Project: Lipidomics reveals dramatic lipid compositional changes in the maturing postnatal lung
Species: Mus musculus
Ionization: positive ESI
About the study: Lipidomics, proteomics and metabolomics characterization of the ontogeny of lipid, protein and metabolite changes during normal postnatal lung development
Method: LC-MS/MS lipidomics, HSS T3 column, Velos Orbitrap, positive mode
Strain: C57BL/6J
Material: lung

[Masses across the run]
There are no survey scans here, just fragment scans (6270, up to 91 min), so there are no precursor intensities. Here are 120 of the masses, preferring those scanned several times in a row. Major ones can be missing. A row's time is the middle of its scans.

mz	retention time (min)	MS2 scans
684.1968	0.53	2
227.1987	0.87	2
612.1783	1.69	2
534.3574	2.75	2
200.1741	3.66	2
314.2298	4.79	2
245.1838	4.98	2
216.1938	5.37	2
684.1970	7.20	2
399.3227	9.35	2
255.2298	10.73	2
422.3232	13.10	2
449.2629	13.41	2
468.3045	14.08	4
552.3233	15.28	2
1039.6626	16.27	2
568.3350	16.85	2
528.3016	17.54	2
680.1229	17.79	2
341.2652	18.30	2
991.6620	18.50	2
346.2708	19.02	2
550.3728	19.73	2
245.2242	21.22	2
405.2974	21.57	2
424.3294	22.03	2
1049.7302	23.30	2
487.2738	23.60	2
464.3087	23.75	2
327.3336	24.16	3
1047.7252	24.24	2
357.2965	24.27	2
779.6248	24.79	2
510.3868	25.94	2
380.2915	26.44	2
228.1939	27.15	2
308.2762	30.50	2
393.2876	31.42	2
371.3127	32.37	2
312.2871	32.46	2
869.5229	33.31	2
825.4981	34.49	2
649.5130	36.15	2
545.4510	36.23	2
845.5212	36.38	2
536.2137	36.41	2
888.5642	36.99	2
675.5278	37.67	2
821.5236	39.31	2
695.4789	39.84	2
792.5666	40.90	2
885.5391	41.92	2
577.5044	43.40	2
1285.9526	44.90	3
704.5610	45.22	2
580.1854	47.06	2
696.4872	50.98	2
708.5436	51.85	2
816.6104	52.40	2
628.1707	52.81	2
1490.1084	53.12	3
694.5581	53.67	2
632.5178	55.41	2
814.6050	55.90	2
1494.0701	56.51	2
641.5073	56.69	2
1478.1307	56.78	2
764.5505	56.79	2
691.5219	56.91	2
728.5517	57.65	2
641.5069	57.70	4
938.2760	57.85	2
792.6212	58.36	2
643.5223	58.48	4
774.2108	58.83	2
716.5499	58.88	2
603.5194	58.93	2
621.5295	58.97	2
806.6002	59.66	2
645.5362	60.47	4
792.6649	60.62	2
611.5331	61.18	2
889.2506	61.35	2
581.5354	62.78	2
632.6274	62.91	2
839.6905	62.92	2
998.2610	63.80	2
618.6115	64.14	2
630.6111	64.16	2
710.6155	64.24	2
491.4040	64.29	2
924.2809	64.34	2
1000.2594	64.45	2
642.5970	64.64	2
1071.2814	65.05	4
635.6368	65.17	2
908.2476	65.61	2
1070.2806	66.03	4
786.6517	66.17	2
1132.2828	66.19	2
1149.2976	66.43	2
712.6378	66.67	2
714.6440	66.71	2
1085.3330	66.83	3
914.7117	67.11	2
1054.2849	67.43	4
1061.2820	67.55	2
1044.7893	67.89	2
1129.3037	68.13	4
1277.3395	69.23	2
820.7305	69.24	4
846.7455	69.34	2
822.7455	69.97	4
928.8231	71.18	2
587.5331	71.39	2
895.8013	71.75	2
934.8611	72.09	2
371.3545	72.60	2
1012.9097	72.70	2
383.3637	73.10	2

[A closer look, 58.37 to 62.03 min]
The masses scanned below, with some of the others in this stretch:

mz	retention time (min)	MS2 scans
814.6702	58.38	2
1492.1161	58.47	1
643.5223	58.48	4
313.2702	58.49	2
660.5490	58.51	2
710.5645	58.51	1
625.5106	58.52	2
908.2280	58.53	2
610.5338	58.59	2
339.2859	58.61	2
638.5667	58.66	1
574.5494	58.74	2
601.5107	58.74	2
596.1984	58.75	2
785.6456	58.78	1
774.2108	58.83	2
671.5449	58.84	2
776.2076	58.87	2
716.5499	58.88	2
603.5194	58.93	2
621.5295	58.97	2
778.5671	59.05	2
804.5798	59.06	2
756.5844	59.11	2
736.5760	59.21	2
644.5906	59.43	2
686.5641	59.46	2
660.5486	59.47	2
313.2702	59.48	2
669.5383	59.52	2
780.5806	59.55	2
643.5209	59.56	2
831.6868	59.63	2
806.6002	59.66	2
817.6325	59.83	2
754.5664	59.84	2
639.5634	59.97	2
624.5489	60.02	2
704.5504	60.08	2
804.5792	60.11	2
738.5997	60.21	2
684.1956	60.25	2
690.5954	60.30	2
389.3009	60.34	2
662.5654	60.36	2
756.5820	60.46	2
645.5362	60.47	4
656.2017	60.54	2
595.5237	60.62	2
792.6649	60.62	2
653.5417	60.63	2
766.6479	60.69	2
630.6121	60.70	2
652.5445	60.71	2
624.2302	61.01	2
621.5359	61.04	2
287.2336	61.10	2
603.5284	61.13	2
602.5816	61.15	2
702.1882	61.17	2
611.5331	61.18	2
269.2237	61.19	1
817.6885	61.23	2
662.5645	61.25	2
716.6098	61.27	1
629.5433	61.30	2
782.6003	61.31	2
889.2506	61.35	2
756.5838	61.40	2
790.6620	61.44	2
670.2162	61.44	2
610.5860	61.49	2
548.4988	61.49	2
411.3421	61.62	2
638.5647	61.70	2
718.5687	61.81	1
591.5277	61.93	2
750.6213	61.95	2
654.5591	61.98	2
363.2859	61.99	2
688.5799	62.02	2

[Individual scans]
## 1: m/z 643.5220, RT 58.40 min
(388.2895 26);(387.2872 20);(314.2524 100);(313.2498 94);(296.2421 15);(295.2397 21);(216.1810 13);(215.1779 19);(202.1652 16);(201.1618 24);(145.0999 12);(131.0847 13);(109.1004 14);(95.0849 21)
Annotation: Composition C41H71O5+; not identified further. Estimated probability 0.97. Likely class: Glycerolipids.
Assigned peaks: 95.0849 C7H11+; 109.1004 C8H13+; 131.0847 C10H11+; 145.0999 C11H13+; 201.1618 C15H21+; 215.1779 C16H23+; 295.2397 C22H31+; 313.2498 C22H33O+; 387.2872 C25H39O3+

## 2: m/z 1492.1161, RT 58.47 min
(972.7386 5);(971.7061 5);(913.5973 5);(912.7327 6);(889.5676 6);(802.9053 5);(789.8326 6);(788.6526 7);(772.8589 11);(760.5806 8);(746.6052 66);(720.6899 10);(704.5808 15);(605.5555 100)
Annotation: Ion formula probably C82H161N2O16P2+. Another ion of the same compound would help confirm this. Much of the strong signal is not assigned to this ion.

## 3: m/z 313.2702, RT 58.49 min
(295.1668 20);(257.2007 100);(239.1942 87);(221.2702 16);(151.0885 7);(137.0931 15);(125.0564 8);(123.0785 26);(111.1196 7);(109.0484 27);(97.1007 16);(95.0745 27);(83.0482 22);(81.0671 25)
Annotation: Composition C19H37O3+; not identified further. This scan alone may not settle the call. Much of the strong signal is not assigned to this ion.

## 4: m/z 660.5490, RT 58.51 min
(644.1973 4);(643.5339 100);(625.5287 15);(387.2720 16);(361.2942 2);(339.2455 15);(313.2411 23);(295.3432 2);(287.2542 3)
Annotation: Composition C41H74NO5+; not identified further. This scan alone may not settle the call.

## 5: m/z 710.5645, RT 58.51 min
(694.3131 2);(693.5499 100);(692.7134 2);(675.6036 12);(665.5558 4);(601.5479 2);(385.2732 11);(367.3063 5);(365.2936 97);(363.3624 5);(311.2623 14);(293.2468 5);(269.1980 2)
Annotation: Ion formula probably C45H76NO5+. Another ion of the same compound would help confirm this.

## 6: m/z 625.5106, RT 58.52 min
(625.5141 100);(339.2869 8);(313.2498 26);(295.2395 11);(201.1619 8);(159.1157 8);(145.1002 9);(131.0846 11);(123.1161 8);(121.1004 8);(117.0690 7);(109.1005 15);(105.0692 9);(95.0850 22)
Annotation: Likely formula C41H70O5 ([M+H-H2O]+, ion C41H69O4+). Estimated probability 0.94. Likely class: Glycerolipids.
Assigned peaks: 95.0850 C7H11+; 105.0692 C8H9+; 109.1005 C8H13+; 117.0690 C9H9+; 121.1004 C9H13+; 123.1161 C9H15+; 131.0846 C10H11+; 145.1002 C11H13+; 159.1157 C12H15+; 201.1619 C15H21+; 295.2395 C22H31+; 313.2498 C22H33O+; 339.2869 C21H39O3+; 625.5141 C41H69O4+ precursor

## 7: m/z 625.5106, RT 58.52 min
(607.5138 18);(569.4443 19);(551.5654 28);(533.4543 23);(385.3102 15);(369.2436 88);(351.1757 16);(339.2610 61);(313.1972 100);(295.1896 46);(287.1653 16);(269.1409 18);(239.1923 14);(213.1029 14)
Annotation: Composition C41H69O4+; not identified further. This scan alone may not settle the call.

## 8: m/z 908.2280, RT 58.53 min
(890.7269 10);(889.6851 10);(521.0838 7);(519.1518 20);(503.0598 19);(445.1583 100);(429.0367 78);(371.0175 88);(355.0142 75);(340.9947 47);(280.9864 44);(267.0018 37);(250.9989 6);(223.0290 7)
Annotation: Reads as siloxane background ion. This scan alone may not settle the call. Estimated probability 0.93.

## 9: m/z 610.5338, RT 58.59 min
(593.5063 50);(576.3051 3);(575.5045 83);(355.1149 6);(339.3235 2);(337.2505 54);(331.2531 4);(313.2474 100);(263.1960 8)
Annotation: Ion formula probably C37H72NO5+. This scan alone may not settle the call. Much of the strong signal is not assigned to this ion.

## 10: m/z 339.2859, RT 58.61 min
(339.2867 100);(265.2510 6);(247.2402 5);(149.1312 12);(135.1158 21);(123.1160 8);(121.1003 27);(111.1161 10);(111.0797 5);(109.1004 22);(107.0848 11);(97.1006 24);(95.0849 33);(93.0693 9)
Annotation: Composition C21H39O3+; not identified further. Estimated probability 1.00.
Assigned peaks: 93.0693 C7H9+; 95.0849 C7H11+; 97.1006 C7H13+; 107.0848 C8H11+; 109.1004 C8H13+; 111.0797 C7H11O+; 111.1161 C8H15+; 121.1003 C9H13+; 123.1160 C9H15+; 135.1158 C10H15+; 149.1312 C11H17+; 247.2402 C18H31+; 265.2510 C18H33O+; 339.2867 C21H39O3+ precursor

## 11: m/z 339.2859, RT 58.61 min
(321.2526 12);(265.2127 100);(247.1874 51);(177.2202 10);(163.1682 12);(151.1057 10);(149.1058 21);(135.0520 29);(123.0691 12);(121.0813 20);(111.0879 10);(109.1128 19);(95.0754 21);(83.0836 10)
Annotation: Composition C21H39O3+; not identified further. This scan alone may not settle the call. Much of the strong signal is not assigned to this ion.

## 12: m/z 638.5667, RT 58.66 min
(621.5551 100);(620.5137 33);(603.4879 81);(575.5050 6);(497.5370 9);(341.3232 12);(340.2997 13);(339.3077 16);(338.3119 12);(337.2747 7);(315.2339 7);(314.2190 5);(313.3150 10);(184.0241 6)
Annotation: Ion formula probably C39H76NO5+. This scan alone may not settle the call. Much of the strong signal is not assigned to this ion.

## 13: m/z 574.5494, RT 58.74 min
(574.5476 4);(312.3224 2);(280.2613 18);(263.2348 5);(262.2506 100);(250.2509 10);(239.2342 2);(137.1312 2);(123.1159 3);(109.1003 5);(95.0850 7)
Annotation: Likely formula C38H73NO3 ([M+H-H2O]+, ion C38H72NO2+). Estimated probability 0.97.
Assigned peaks: 95.0850 C7H11+; 109.1003 C8H13+; 250.2509 C17H32N+; 262.2506 C18H32N+; 263.2348 C18H31O+; 280.2613 C18H34NO+; 574.5476 C38H72NO2+ precursor

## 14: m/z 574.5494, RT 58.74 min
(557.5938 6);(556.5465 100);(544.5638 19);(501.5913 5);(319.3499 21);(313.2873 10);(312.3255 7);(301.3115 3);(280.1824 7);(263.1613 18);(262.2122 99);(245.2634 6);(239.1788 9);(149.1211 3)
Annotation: Composition C38H72NO2+; not identified further. This scan alone may not settle the call. Much of the strong signal is not assigned to this ion.

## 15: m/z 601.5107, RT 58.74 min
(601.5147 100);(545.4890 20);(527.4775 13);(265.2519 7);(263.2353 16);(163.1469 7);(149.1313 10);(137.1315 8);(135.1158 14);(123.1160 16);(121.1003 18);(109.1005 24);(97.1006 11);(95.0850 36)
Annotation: Likely formula C39H70O5 ([M+H-H2O]+, ion C39H69O4+). Estimated probability 0.85.
Assigned peaks: 95.0850 C7H11+; 97.1006 C7H13+; 109.1005 C8H13+; 121.1003 C9H13+; 123.1160 C9H15+; 135.1158 C10H15+; 137.1315 C10H17+; 149.1313 C11H17+; 163.1469 C12H19+; 263.2353 C18H31O+; 527.4775 C36H63O2+; 545.4890 C36H65O3+; 601.5147 C39H69O4+ precursor

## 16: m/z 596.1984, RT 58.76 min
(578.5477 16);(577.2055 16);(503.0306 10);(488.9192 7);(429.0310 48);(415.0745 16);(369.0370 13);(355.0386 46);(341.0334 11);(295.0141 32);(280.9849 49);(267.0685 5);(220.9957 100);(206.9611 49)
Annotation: Reads as siloxane background ion. This scan alone may not settle the call. Estimated probability 0.93.

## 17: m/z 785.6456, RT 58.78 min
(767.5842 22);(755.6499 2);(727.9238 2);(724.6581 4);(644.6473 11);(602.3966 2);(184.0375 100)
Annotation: Probably SM 40:2;O2, C45H89N2O6P, as [M+H]+. Estimated probability 0.83.
Assigned peaks: 184.0375 C11H6NO2+

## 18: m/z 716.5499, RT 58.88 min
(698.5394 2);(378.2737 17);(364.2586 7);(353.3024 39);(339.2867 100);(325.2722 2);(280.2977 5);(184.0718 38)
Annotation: Likely formula C40H78NO7P ([M+H]+, ion C40H79NO7P+). Estimated probability 0.99. Likely class: Glycerophospholipids.
Assigned peaks: 184.0718 C5H15NO4P+; 280.2977 C19H38N+; 339.2867 C21H39O3+; 353.3024 C22H41O3+; 364.2586 C18H39NO4P+; 378.2737 C19H41NO4P+

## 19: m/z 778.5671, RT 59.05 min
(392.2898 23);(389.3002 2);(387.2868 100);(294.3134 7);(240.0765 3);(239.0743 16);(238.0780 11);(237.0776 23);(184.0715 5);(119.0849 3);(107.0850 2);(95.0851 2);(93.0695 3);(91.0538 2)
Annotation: Composition C45H81NO7P+; not identified further. Estimated probability 0.99. Likely class: Glycerophospholipids.
Assigned peaks: 184.0715 C5H15NO4P+; 237.0776 C15H11NO2+•; 294.3134 C20H40N+; 387.2868 C25H39O3+; 392.2898 C20H43NO4P+

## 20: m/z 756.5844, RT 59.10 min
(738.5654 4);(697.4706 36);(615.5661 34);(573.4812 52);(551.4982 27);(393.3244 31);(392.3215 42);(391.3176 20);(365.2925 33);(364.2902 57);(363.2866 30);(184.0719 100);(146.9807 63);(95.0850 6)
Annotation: Composition C43H83NO7P+; not identified further.

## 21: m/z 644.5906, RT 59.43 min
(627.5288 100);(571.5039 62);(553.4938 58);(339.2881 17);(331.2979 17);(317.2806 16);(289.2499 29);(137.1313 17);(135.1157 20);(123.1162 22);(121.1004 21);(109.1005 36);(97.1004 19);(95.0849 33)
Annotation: By mass alone: 137.1313 C10H17+, 135.1157 C10H15+, 123.1162 C9H15+, 121.1004 C9H13+, 109.1005 C8H13+, 97.1004 C7H13+, 95.0849 C7H11+. No confident formula. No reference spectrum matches.

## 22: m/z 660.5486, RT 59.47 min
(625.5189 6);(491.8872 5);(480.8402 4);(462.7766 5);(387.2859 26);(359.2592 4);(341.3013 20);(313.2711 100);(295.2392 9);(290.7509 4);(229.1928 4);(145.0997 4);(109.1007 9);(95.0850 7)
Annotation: Ion formula probably C41H74NO5+.
Assigned peaks: 95.0850 C7H11+; 109.1007 C8H13+; 145.0997 C11H13+; 229.1928 C17H25+; 295.2392 C22H31+; 313.2711 C19H37O3+; 387.2859 C25H39O3+

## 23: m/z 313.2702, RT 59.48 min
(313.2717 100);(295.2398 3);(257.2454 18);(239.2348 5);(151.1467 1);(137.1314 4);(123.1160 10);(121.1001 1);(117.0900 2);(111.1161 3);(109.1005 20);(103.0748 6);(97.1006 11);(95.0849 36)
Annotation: Composition C19H37O3+; not identified further. Possibly formed in the source. Estimated probability 1.00.
Assigned peaks: 95.0849 C7H11+; 97.1006 C7H13+; 103.0748 C5H11O2+; 109.1005 C8H13+; 111.1161 C8H15+; 117.0900 C6H13O2+; 121.1001 C9H13+; 123.1160 C9H15+; 137.1314 C10H17+; 239.2348 C16H31O+; 257.2454 C16H33O2+; 313.2717 C19H37O3+ precursor

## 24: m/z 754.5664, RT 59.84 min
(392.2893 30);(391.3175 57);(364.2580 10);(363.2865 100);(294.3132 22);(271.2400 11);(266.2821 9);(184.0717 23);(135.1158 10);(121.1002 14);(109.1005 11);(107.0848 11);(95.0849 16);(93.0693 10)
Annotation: Composition C43H81NO7P+; not identified further. Estimated probability 1.00.
Assigned peaks: 93.0693 C7H9+; 95.0849 C7H11+; 107.0848 C8H11+; 109.1005 C8H13+; 121.1002 C9H13+; 135.1158 C10H15+; 184.0717 C5H15NO4P+; 266.2821 C18H36N+; 271.2400 C20H31+; 294.3132 C20H40N+; 363.2865 C23H39O3+; 364.2580 C18H39NO4P+; 391.3175 C25H43O3+; 392.2893 C20H43NO4P+

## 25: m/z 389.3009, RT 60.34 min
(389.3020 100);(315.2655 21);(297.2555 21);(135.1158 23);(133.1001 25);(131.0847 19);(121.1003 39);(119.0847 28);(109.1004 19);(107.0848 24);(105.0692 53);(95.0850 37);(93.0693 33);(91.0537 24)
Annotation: Composition C25H41O3+; not identified further. Estimated probability 1.00.
Assigned peaks: 91.0537 C7H7+; 93.0693 C7H9+; 95.0850 C7H11+; 105.0692 C8H9+; 107.0848 C8H11+; 109.1004 C8H13+; 119.0847 C9H11+; 121.1003 C9H13+; 131.0847 C10H11+; 133.1001 C10H13+; 135.1158 C10H15+; 297.2555 C22H33+; 315.2655 C22H35O+; 389.3020 C25H41O3+ precursor

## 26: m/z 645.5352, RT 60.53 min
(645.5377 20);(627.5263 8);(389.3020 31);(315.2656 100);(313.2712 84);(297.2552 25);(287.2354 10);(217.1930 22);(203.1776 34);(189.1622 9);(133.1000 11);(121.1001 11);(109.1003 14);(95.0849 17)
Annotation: Formula candidates: C36H73N2O7+ 0.84. If right, neutral C36H72N2O7, [M+H]+. Under C36H73N2O7+: fragments: 627.5263 C36H71N2O6+, 315.2656 C22H35O+, 313.2712 C19H37O3+, 297.2552 C22H33+, 287.2354 C20H31O+, 217.1930 C16H25+, 203.1776 C15H23+, 189.1622 C14H21+, 133.1000 C10H13+, 121.1001 C9H13+, 109.1003 C8H13+, 95.0849 C7H11+. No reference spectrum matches.

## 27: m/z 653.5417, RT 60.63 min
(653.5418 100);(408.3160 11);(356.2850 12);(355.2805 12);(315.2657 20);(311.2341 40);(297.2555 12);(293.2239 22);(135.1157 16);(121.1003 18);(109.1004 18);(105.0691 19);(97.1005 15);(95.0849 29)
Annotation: By mass alone: 135.1157 C10H15+, 121.1003 C9H13+, 109.1004 C8H13+, 105.0691 C8H9+, 97.1005 C7H13+, 95.0849 C7H11+. Formula candidates: C38H73N2O6+ 0.14. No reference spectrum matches.

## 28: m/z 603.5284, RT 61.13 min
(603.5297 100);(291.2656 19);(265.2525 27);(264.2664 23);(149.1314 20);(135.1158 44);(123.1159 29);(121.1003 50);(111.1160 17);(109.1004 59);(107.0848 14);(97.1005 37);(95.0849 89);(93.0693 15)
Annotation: Ion formula probably C39H71O4+. Another ion of the same compound would help confirm this. Estimated probability 0.70.
Assigned peaks: 93.0693 C7H9+; 95.0849 C7H11+; 97.1005 C7H13+; 107.0848 C8H11+; 109.1004 C8H13+; 111.1160 C8H15+; 121.1003 C9H13+; 123.1159 C9H15+; 135.1158 C10H15+; 149.1314 C11H17+; 291.2656 C20H35O+; 603.5297 C39H71O4+ precursor

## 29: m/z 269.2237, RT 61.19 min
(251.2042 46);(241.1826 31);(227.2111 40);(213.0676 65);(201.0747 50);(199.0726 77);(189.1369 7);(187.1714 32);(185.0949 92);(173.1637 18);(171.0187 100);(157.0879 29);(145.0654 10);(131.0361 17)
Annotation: Ion formula probably C20H29+. Another ion of the same compound would help confirm this. Much of the strong signal is not assigned to this ion.

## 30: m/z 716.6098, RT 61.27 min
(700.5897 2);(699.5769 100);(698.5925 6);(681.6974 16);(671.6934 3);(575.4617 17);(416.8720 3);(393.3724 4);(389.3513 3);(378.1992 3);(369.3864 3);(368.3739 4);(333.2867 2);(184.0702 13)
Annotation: Formula candidates: C45H82NO5+ 0.09. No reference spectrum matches.

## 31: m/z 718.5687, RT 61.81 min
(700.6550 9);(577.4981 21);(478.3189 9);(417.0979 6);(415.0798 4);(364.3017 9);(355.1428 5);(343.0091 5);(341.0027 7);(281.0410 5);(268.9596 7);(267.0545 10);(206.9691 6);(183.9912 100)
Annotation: Ion formula probably C40H81NO7P+. Estimated probability 0.53.
Assigned peaks: 183.9912 C7H5O4P+•

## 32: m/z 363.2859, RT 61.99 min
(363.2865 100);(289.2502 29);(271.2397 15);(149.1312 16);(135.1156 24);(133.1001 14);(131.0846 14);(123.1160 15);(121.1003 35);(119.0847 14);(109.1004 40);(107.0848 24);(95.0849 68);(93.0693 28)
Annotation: Composition C23H39O3+; not identified further. Estimated probability 1.00. Likely class: Glycerolipids.
Assigned peaks: 93.0693 C7H9+; 95.0849 C7H11+; 107.0848 C8H11+; 109.1004 C8H13+; 119.0847 C9H11+; 121.1003 C9H13+; 123.1160 C9H15+; 131.0846 C10H11+; 133.1001 C10H13+; 135.1156 C10H15+; 149.1312 C11H17+; 271.2397 C20H31+; 289.2502 C20H33O+; 363.2865 C23H39O3+ precursor

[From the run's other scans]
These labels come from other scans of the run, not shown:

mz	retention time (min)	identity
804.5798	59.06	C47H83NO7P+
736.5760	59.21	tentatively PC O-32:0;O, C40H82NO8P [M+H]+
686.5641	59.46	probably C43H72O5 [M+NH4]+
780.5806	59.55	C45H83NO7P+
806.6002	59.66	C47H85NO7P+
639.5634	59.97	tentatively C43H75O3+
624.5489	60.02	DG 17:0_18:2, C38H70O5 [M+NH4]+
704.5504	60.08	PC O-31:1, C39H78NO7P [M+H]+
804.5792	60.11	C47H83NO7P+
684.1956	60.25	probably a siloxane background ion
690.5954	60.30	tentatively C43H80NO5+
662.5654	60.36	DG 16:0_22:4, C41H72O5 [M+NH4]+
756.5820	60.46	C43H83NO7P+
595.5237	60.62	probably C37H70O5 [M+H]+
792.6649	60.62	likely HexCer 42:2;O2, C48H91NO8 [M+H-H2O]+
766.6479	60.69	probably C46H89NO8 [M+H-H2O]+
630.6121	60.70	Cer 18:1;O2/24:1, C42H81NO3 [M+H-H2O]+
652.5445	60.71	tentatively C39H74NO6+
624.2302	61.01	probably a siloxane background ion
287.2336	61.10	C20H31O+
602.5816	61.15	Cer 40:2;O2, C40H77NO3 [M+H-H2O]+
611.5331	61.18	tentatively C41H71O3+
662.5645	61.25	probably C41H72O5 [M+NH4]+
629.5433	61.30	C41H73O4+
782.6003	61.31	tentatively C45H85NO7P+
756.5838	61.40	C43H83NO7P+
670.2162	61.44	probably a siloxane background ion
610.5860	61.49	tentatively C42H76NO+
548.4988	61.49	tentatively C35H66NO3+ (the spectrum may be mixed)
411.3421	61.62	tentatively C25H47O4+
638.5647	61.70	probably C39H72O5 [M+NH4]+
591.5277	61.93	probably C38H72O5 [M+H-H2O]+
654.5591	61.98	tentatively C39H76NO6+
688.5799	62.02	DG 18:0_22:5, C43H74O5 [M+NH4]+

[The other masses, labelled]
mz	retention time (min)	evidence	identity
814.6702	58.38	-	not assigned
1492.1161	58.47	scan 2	tentatively C82H161N2O16P2+ (the spectrum may be mixed)
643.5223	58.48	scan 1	C41H71O5+
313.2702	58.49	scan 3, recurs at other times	probably C19H37O3+ (the spectrum may be mixed) (perhaps background, or a peak's tail)
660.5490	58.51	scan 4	probably C41H74NO5+
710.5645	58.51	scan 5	tentatively C45H76NO5+
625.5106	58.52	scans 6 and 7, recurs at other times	probably C41H70O5 [M+H-H2O]+ (perhaps background, or a peak's tail)
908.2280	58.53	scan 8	probably a siloxane background ion
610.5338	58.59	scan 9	tentatively C37H72NO5+ (the spectrum may be mixed)
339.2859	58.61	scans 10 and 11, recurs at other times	C21H39O3+ (perhaps background, or a peak's tail)
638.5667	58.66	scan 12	tentatively C39H76NO5+ (the spectrum may be mixed)
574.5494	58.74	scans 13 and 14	probably C38H73NO3 [M+H-H2O]+
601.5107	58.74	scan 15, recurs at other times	probably C39H70O5 [M+H-H2O]+ (perhaps background, or a peak's tail)
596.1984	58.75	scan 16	probably a siloxane background ion
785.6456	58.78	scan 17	likely SM 40:2;O2, C45H89N2O6P [M+H]+
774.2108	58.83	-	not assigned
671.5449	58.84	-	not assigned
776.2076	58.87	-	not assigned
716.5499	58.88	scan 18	probably C40H78NO7P [M+H]+
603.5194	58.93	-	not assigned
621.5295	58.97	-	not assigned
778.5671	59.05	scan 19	C45H81NO7P+
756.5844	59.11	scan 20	probably C43H83NO7P+
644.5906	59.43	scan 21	not assigned
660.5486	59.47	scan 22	tentatively C41H74NO5+
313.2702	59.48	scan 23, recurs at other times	C19H37O3+ (perhaps background, or a peak's tail)
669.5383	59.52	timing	probably [M+H]+ of the molecule that gives 686.5641 (C43H72O5)
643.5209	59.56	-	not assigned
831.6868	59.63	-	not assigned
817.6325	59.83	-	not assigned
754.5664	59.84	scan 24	C43H81NO7P+
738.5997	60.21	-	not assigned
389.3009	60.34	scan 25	C25H41O3+
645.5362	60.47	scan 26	not assigned
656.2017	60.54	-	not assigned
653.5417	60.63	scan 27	not assigned
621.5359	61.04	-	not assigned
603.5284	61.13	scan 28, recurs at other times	tentatively C39H71O4+ (perhaps background, or a peak's tail)
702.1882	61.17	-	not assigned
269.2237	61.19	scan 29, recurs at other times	tentatively C20H29+ (the spectrum may be mixed) (perhaps background, or a peak's tail)
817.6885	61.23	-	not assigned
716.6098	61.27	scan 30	not assigned
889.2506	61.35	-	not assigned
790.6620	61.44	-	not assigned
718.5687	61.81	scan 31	tentatively C40H81NO7P+
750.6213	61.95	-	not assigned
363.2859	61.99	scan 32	C23H39O3+

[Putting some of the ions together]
- At 59.46 min, 2 masses probably come from one molecule, C43H72O5: 686.5641 [M+NH4]+ and 669.5383 [M+H]+.